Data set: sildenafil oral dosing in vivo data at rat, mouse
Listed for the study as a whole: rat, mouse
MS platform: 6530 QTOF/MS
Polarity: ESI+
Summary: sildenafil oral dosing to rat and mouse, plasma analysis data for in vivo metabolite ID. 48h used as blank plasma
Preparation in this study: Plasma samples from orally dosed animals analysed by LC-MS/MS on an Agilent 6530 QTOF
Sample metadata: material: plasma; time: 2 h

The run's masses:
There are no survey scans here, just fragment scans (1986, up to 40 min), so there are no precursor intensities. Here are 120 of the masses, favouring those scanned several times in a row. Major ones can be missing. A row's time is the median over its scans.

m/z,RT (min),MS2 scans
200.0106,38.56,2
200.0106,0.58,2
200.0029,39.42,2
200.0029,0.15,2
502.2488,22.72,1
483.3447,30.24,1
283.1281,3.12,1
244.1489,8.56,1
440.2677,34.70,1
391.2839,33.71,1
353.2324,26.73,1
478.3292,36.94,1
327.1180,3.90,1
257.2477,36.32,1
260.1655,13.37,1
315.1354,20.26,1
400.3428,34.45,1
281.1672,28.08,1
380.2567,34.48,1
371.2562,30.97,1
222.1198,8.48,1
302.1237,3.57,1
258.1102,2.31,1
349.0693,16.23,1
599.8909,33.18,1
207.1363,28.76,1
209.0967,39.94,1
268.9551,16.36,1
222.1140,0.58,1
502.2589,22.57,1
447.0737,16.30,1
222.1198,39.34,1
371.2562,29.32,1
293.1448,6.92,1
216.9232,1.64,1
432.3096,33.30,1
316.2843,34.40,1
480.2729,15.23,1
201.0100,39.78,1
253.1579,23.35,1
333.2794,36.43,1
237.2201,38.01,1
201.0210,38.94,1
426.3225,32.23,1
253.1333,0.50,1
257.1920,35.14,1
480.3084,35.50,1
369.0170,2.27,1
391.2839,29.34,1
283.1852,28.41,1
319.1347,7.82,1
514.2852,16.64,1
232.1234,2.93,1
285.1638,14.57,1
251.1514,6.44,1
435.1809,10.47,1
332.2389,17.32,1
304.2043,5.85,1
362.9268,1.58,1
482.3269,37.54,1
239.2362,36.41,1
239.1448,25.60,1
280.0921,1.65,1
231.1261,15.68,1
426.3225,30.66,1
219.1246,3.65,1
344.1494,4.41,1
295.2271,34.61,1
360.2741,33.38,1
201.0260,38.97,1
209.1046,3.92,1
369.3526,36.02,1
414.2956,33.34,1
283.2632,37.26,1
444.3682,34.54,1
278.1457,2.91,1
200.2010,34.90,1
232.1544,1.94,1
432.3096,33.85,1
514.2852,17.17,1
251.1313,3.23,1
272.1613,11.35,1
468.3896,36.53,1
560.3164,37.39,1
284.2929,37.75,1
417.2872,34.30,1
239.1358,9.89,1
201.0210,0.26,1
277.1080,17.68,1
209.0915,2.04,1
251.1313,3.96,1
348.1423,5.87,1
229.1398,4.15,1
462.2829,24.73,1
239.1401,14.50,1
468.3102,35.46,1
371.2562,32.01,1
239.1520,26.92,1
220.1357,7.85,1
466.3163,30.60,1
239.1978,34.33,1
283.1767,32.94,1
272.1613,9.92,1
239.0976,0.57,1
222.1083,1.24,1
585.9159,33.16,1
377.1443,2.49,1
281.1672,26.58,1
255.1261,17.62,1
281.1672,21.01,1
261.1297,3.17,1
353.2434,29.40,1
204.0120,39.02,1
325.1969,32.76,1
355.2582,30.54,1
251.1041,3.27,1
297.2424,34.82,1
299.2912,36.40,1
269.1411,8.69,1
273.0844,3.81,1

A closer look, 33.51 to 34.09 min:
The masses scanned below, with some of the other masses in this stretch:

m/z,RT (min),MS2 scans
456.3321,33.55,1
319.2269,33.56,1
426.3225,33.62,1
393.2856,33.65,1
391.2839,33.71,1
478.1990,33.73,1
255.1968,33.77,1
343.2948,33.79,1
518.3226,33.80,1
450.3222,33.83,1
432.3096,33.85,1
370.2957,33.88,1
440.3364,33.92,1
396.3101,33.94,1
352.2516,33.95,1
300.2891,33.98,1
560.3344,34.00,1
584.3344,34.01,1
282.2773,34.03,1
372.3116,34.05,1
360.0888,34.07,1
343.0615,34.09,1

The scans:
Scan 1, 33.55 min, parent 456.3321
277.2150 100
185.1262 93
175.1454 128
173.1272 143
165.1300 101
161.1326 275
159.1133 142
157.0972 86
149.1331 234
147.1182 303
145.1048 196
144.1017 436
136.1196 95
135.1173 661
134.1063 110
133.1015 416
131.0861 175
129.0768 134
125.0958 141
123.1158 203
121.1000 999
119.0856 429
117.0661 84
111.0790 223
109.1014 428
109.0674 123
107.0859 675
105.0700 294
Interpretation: Tentative composition C25H46NO6+.
Fragment ions:
  105.0700: C8H9+
  107.0859: C8H11+
  109.1014: C8H13+
  119.0856: C9H11+
  125.0958: C8H13O+
  131.0861: C10H11+
  133.1015: C10H13+
  135.1173: C10H15+
  144.1017: C7H14NO2+
  149.1331: C11H17+
  161.1326: C12H17+

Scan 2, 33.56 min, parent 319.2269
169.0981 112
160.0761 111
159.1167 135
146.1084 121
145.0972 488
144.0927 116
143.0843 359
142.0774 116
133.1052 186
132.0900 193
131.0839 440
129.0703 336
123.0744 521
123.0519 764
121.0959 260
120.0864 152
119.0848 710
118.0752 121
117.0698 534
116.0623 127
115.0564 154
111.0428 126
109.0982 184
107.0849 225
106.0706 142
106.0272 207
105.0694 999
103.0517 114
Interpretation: C20H31O3+; most likely C20H30O3 as [M+H]+. No structure assigned. Some main peaks are unassigned, so the spectrum may be mixed.

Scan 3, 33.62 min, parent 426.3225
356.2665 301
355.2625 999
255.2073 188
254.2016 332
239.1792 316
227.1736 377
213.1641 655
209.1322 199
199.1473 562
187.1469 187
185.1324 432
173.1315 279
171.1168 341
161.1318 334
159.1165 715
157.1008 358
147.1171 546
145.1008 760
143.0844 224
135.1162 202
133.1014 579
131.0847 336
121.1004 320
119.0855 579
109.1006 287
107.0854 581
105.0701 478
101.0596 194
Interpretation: cholic acid, CC(CCC(=O)O)C1CCC2C3C(O)CC4CC(O)CCC4(C)C3CC(O)C12C or a close isomer (C24H40O5, [M+NH4]+). Likely class: Steroids and steroid derivatives.
Fragment ions:
  101.0596: C5H9O2+
  105.0701: C8H9+
  107.0854: C8H11+
  109.1006: C8H13+
  119.0855: C9H11+
  121.1004: C9H13+
  131.0847: C10H11+
  133.1014: C10H13+
  135.1162: C10H15+
  145.1008: C11H13+
  147.1171: C11H15+
  157.1008: C12H13+
  159.1165: C12H15+
  161.1318: C12H17+
  171.1168: C13H15+
  185.1324: C14H17+
  209.1322: C16H17+
  213.1641: C16H21+
  355.2625: C24H35O2+

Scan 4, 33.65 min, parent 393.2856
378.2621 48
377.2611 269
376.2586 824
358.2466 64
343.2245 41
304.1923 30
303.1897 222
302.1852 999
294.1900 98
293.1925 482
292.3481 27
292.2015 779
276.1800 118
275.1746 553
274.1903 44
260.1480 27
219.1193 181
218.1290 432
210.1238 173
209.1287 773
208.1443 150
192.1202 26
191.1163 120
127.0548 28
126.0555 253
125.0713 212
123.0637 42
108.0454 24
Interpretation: Tentative composition C21H37N4O3+.

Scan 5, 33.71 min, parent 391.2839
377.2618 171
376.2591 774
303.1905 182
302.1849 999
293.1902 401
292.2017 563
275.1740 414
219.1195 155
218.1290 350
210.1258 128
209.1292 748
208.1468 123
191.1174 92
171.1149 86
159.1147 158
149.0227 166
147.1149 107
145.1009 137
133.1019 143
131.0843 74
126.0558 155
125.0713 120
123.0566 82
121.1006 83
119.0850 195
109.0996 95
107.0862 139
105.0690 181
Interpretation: Tentative composition C24H39O4+. A better scan would help confirm this.

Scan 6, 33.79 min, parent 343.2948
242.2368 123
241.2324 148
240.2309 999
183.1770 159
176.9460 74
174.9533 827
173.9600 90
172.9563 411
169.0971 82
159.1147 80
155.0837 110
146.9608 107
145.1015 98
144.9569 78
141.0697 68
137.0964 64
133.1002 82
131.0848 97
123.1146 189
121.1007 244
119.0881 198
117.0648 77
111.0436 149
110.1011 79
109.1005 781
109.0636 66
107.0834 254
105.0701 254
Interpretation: Ion formula C19H39N2O3+; adduct and structure open. A better scan would help confirm this.

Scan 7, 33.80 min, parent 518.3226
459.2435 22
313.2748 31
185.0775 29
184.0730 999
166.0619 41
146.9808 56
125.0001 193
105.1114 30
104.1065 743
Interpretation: C26H49NO7P+; most likely C26H48NO7P as [M+H]+. No structure assigned.
Fragment ions:
  104.1065: C5H14NO+
  125.0001: C2H6O4P+
  184.0730: C5H15NO4P+

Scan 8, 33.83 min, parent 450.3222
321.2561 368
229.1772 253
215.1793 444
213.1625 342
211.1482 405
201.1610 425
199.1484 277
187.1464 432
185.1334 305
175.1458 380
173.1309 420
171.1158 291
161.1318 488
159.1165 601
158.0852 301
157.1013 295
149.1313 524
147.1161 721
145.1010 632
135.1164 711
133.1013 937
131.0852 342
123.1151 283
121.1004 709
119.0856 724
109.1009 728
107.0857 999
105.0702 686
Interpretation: Tentatively glycodeoxycholic acid, CC(CCC(=O)NCC(=O)O)C1CCC2C3CCC4CC(O)CCC4(C)C3CC(O)C12C or a related isomer (C26H43NO5, [M+H]+).
Fragment ions:
  105.0702: C8H9+
  107.0857: C8H11+
  109.1009: C8H13+
  119.0856: C9H11+
  121.1004: C9H13+
  131.0852: C10H11+
  133.1013: C10H13+
  135.1164: C10H15+
  145.1010: C11H13+
  147.1161: C11H15+
  157.1013: C12H13+
  159.1165: C12H15+
  161.1318: C12H17+
  185.1334: C14H17+
  199.1484: C15H19+
  211.1482: C16H19+
  215.1793: C16H23+
Candidates for C26H43NO5 [M+H]+, with the chance of each:
  glycodeoxycholic acid, CC(CCC(=O)NCC(=O)O)C1CCC2C3CCC4CC(O)CCC4(C)C3CC(O)C12C (17%)
  none of these (83%)

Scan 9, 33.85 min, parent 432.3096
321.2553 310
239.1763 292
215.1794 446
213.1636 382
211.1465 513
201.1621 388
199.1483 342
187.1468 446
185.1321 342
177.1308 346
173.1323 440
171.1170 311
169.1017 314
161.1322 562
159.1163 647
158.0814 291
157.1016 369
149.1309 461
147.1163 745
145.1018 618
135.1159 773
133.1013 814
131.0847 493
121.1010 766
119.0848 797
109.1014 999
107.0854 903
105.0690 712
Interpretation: Ion formula C26H42NO4+; adduct and structure open.
Fragment ions:
  107.0854: C8H11+
  109.1014: C8H13+
  119.0848: C9H11+
  121.1010: C9H13+
  131.0847: C10H11+
  133.1013: C10H13+
  145.1018: C11H13+
  147.1163: C11H15+
  157.1016: C12H13+
  158.0814: C7H12NO3+
  159.1163: C12H15+
  161.1322: C12H17+
  169.1017: C13H13+
  171.1170: C13H15+
  173.1323: C13H17+
  185.1321: C14H17+
  199.1483: C15H19+
  213.1636: C16H21+
  215.1794: C16H23+
Candidates for C26H43NO5 [M+H-H2O]+, with the chance of each:
  glycodeoxycholic acid, CC(CCC(=O)NCC(=O)O)C1CCC2C3CCC4CC(O)CCC4(C)C3CC(O)C12C (8%)
  Glycoursodeoxycholic acid, CC(CCC(=O)NCC(=O)O)C1CCC2C3C(O)CC4CC(O)CCC4(C)C3CCC12C (4%)
  Glycohyodeoxycholic acid, CC(CCC(=O)NCC(=O)O)C1CCC2C3CC(O)C4CC(O)CCC4(C)C3CCC12C (3%)
  none of these (85%)

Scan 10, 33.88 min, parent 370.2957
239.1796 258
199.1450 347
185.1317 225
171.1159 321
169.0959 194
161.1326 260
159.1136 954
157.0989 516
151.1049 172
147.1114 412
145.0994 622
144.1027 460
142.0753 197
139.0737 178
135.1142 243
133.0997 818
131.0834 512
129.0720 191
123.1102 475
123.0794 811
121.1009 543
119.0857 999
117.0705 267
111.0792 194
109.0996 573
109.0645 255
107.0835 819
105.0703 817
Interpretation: Ion formula C21H40NO4+; adduct and structure open. A better scan would help confirm this. Some main peaks are unassigned, so the spectrum may be mixed.

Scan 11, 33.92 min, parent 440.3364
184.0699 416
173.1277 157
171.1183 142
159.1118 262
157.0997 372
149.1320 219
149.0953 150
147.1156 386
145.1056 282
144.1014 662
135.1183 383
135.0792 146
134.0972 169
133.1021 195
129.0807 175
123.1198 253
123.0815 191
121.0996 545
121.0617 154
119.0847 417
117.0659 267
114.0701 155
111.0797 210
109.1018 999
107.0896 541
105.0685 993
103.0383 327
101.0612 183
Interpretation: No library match. No formula scored well. By mass alone: 117.0659 C4H9N2O2+.

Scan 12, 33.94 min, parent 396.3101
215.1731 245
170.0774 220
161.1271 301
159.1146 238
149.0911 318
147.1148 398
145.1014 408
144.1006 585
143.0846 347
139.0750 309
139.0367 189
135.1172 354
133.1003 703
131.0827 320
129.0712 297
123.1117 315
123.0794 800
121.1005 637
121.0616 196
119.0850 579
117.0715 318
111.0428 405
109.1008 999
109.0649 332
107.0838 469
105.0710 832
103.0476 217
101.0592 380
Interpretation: Ion formula C23H42NO4+; adduct and structure open. A better scan would help confirm this.

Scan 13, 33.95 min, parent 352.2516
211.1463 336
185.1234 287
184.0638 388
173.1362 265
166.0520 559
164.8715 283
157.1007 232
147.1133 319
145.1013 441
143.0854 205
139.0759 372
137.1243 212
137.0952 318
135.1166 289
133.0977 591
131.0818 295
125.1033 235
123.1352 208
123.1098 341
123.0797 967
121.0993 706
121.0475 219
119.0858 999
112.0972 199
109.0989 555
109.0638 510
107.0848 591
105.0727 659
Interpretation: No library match. No formula scored well. By mass alone: 147.1133 C6H15N2O2+, 145.1013 C11H13+, 143.0854 C11H11+, 139.0759 C8H11O2+, 135.1166 C10H15+, 133.0977 C5H13N2O2+, 131.0818 C5H11N2O2+, 119.0858 C9H11+.

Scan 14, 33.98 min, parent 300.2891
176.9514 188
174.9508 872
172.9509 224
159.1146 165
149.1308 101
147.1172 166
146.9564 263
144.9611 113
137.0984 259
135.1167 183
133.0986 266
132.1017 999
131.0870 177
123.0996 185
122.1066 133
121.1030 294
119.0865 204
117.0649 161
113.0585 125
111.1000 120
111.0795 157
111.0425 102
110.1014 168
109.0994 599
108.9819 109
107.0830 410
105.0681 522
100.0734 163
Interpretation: Tentative composition C18H38NO2+. A better scan would help confirm this. Some main peaks are unassigned, so the spectrum may be mixed.

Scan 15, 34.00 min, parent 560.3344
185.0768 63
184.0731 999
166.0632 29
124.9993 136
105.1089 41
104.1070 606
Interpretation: C28H51NO8P+; most likely C28H50NO8P as [M+H]+. No structure assigned.
Fragment ions:
  104.1070: C5H14NO+
  124.9993: C2H6O4P+
  184.0731: C5H15NO4P+

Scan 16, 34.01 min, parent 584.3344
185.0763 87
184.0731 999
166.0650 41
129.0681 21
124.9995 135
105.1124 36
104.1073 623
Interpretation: Tentatively the lipid LPC 22:6;O (C30H50NO8P, [M+H]+).
Fragment ions:
  104.1073: C5H14NO+
  124.9995: C2H6O4P+
  166.0650: C12H8N+
  184.0731: C5H15NO4P+

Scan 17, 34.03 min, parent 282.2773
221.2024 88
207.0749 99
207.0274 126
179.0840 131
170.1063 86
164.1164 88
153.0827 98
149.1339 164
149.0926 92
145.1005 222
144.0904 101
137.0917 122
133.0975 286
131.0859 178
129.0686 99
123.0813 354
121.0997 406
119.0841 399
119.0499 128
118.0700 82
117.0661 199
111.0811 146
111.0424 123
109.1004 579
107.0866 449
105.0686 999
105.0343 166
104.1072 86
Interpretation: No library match. No formula scored well. By mass alone: 104.1072 C5H14NO+.

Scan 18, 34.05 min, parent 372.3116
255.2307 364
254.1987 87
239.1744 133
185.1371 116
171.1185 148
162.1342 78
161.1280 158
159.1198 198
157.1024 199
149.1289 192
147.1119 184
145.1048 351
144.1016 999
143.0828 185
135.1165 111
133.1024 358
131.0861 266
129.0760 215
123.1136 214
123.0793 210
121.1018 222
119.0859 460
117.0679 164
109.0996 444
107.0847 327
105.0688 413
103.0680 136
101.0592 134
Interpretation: Tentative composition C21H42NO4+. A better scan would help confirm this.

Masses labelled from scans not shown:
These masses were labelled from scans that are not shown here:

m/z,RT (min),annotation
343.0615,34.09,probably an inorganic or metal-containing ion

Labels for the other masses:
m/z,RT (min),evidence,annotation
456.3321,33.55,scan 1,tentatively C25H46NO6+
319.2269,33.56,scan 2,probably C20H30O3 [M+H]+ (the spectrum may be mixed)
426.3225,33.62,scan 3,"cholic acid or an isomer, C24H40O5 [M+NH4]+"
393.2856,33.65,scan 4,tentatively C21H37N4O3+
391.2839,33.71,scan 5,tentatively C24H39O4+
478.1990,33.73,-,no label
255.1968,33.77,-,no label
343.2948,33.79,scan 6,probably C19H39N2O3+
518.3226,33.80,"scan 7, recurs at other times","probably C26H48NO7P [M+H]+ (perhaps background, or a peak's tail)"
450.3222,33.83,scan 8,"tentatively glycodeoxycholic acid or an isomer, C26H43NO5 [M+H]+"
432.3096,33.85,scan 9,C26H42NO4+
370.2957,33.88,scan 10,probably C21H40NO4+ (the spectrum may be mixed)
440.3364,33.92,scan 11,no label
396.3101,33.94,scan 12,probably C23H42NO4+
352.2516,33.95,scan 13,no label
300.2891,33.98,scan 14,tentatively C18H38NO2+ (the spectrum may be mixed)
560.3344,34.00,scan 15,probably C28H50NO8P [M+H]+
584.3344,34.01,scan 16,"tentatively LPC 22:6;O, C30H50NO8P [M+H]+"
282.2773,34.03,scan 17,no label
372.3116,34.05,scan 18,tentatively C21H42NO4+
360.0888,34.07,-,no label